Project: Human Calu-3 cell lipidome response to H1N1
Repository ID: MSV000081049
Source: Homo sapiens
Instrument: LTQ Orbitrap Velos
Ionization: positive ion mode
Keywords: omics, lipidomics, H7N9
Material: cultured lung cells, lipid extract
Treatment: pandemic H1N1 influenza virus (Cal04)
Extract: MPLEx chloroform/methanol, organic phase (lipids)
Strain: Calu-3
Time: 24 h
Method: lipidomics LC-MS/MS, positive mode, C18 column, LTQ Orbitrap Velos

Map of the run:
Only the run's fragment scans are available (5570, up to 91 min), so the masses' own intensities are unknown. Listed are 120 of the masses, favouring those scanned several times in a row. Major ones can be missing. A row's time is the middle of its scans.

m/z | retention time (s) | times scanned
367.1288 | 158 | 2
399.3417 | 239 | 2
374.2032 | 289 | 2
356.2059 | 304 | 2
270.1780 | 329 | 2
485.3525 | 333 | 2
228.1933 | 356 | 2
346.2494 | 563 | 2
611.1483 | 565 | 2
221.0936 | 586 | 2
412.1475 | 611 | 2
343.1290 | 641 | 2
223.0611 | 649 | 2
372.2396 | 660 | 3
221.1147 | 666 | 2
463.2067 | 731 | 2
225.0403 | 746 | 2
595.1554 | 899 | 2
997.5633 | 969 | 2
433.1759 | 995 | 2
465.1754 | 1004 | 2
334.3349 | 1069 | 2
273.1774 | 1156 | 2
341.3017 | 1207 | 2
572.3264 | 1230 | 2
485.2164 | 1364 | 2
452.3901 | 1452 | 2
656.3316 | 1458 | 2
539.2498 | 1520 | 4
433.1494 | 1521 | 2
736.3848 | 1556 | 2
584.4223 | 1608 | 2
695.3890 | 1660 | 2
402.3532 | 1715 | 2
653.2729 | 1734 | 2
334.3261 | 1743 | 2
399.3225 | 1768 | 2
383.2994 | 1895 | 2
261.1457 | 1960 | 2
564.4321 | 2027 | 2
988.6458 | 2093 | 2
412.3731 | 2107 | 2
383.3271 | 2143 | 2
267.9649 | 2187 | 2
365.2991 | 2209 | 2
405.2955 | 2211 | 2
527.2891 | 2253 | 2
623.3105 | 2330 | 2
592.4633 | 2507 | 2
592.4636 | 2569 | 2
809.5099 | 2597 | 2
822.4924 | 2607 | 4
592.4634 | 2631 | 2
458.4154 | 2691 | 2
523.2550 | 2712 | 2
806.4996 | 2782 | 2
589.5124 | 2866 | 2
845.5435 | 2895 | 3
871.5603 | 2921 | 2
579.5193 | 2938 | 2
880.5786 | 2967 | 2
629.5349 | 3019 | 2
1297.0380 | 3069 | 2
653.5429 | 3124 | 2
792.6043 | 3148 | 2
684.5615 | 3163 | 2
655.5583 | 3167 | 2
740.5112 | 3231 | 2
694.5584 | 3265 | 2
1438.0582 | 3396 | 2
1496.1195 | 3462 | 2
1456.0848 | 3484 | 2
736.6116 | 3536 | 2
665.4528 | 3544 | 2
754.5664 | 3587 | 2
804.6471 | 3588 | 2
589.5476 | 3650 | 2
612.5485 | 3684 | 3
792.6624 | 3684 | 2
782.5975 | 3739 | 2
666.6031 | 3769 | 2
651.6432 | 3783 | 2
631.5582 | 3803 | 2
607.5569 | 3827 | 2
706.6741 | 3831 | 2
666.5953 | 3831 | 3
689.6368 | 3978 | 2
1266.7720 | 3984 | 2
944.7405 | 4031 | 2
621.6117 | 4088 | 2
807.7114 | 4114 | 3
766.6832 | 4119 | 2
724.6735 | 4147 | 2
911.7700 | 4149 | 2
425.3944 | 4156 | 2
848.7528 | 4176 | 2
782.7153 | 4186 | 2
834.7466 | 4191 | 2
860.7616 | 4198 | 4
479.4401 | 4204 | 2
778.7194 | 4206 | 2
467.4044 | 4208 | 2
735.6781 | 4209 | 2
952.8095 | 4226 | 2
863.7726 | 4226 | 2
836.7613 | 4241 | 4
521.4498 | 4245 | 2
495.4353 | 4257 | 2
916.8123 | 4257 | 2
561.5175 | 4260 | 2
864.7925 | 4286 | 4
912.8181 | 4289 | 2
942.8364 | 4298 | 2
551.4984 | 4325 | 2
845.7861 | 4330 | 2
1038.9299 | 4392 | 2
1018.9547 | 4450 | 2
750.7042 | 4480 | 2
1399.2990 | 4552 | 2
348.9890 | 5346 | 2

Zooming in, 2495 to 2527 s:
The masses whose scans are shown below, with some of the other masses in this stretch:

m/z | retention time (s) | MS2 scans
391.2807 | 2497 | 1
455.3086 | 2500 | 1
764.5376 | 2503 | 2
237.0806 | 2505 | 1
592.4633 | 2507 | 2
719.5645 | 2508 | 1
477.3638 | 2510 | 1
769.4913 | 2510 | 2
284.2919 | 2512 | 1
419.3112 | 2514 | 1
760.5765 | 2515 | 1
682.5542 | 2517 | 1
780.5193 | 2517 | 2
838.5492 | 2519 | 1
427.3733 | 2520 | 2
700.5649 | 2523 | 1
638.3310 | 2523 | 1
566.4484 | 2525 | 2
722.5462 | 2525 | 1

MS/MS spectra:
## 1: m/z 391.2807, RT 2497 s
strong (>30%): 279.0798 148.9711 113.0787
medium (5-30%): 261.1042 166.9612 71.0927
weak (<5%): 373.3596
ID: Tentative composition C24H39O4+. This scan alone may not settle the call. Some main peaks are unassigned, so the spectrum may be mixed.

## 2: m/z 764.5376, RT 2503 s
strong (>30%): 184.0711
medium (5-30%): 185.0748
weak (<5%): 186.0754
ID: A weak lead: PS 34:0, C40H78NO10P, [M+H]+. This scan alone may not settle the call.
Assigned peaks:
- m/z 184.0711 C5H15NO4P+

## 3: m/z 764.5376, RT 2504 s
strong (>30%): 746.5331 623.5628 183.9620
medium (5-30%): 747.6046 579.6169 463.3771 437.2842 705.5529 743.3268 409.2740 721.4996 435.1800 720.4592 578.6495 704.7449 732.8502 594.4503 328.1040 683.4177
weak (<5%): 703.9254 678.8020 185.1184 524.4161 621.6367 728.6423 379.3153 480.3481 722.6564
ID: Tentative composition C40H79NO10P+. This scan alone may not settle the call.

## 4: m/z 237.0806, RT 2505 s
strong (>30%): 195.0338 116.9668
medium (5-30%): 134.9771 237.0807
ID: Likely inorganic or metal-containing ion.

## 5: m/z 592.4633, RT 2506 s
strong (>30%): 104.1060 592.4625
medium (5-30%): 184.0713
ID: [M+H]+ of LPC O-24:1, C32H66NO6P.
Assigned peaks:
- m/z 592.4625 C32H67NO6P+ precursor
- m/z 184.0713 C5H15NO4P+
- m/z 104.1060 C5H14NO+

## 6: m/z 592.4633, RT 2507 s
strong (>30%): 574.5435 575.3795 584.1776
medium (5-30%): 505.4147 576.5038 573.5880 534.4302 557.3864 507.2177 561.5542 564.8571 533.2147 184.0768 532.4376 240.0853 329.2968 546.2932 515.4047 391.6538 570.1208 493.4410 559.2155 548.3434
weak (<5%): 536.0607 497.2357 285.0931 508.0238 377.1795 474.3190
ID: Composition C32H67NO6P+; not identified further. This scan alone may not settle the call. Some main peaks are unassigned, so the spectrum may be mixed.

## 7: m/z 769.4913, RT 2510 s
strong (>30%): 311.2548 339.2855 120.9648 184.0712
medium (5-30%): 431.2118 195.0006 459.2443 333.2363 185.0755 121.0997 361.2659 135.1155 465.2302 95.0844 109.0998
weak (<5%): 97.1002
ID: Fragments with one fitting formula: 135.1155 C10H15+, 121.0997 C9H13+, 109.0998 C8H13+, 95.0844 C7H11+. No formula scored well. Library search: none.

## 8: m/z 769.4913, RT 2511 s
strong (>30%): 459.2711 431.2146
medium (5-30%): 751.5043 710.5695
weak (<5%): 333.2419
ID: Tentative composition C40H75NaO10P+. This scan alone may not settle the call.

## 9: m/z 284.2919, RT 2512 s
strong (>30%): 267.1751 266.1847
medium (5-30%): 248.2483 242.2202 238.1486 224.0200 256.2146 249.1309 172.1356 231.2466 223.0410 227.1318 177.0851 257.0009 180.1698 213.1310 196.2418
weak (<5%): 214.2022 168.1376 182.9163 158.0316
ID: Tentative composition C18H38NO+. Some main peaks are unassigned, so the spectrum may be mixed.

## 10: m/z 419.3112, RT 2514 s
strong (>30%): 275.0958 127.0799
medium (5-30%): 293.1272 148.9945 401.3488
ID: Tentative composition C26H43O4+. This scan alone may not settle the call. Some main peaks are unassigned, so the spectrum may be mixed.

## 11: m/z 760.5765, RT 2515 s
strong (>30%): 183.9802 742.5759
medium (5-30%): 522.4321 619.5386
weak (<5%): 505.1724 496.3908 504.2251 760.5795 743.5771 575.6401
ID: Tentative composition C42H83NO8P+.

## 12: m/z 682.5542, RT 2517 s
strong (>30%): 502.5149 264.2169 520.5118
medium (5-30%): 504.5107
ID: Likely inorganic or metal-containing ion.

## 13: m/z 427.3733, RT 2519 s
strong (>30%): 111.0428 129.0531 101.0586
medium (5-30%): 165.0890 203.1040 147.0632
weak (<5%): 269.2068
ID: Likely formula C26H50O4 ([M+H]+, ion C26H51O4+).
Assigned peaks:
- m/z 165.0890 C10H13O2+
- m/z 147.0632 C6H11O4+
- m/z 129.0531 C6H9O3+
- m/z 111.0428 C6H7O2+
- m/z 101.0586 C5H9O2+
Chance of each structure for C26H50O4 [M+H]+:
- bis(8-methylnonyl) hexanedioate, CC(C)CCCCCCCOC(=O)CCCCC(=O)OCCCCCCCC(C)C, p=0.21
- didecyl hexanedioate, CCCCCCCCCCOC(=O)CCCCC(=O)OCCCCCCCCCC, p=0.08
- bis(5-methyl-2-propan-2-ylhexyl) hexanedioate, CC(C)CCC(COC(=O)CCCCC(=O)OCC(CCC(C)C)C(C)C)C(C)C, p=0.03
- none of these, p=0.68

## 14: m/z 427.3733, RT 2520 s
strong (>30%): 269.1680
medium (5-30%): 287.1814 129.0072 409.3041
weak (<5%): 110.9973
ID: Composition C26H51O4+; not identified further. This scan alone may not settle the call. Some main peaks are unassigned, so the spectrum may be mixed.

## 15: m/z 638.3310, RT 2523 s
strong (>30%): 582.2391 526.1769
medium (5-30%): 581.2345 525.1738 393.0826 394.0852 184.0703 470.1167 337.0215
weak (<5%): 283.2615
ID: Tentative composition C33H54NO7P2+. Another ion of the same compound would help confirm this. Some main peaks are unassigned, so the spectrum may be mixed.

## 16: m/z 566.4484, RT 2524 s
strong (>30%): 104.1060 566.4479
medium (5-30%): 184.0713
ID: Composition C30H65NO6P+; not identified further. Likely class: Glycerophospholipids.
Assigned peaks:
- m/z 566.4479 C30H65NO6P+ precursor
- m/z 184.0713 C5H15NO4P+
- m/z 104.1060 C5H14NO+

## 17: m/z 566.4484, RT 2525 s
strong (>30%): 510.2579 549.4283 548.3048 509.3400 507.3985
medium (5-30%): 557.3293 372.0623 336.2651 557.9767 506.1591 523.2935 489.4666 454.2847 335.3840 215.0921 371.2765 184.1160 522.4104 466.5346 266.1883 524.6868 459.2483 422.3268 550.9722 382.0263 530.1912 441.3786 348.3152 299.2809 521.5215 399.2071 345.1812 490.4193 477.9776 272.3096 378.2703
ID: Composition C30H65NO6P+; not identified further. This scan alone may not settle the call.

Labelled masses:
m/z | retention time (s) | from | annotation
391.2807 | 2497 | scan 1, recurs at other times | tentatively C24H39O4+ (the spectrum may be mixed) (perhaps background, or a peak's tail)
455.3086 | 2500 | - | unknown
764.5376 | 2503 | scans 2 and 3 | tentatively PS 34:0, C40H78NO10P [M+H]+
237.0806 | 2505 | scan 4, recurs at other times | probably an inorganic or metal-containing ion (perhaps background, or a peak's tail)
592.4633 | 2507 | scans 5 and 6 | LPC O-24:1, C32H66NO6P [M+H]+
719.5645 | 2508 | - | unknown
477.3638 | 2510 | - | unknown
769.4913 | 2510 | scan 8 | tentatively C40H75NaO10P+
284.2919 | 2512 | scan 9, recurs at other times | tentatively C18H38NO+ (the spectrum may be mixed) (perhaps background, or a peak's tail)
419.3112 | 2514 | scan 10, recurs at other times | tentatively C26H43O4+ (the spectrum may be mixed) (perhaps background, or a peak's tail)
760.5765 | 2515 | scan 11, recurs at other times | tentatively C42H83NO8P+ (perhaps background, or a peak's tail)
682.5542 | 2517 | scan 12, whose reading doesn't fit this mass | unknown
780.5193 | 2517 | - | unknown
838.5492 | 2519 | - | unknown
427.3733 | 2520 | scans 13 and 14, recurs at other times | probably C26H50O4 [M+H]+ (perhaps background, or a peak's tail)
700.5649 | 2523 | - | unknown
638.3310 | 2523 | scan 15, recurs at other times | tentatively C33H54NO7P2+ (the spectrum may be mixed) (perhaps background, or a peak's tail)
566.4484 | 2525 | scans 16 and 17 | C30H65NO6P+
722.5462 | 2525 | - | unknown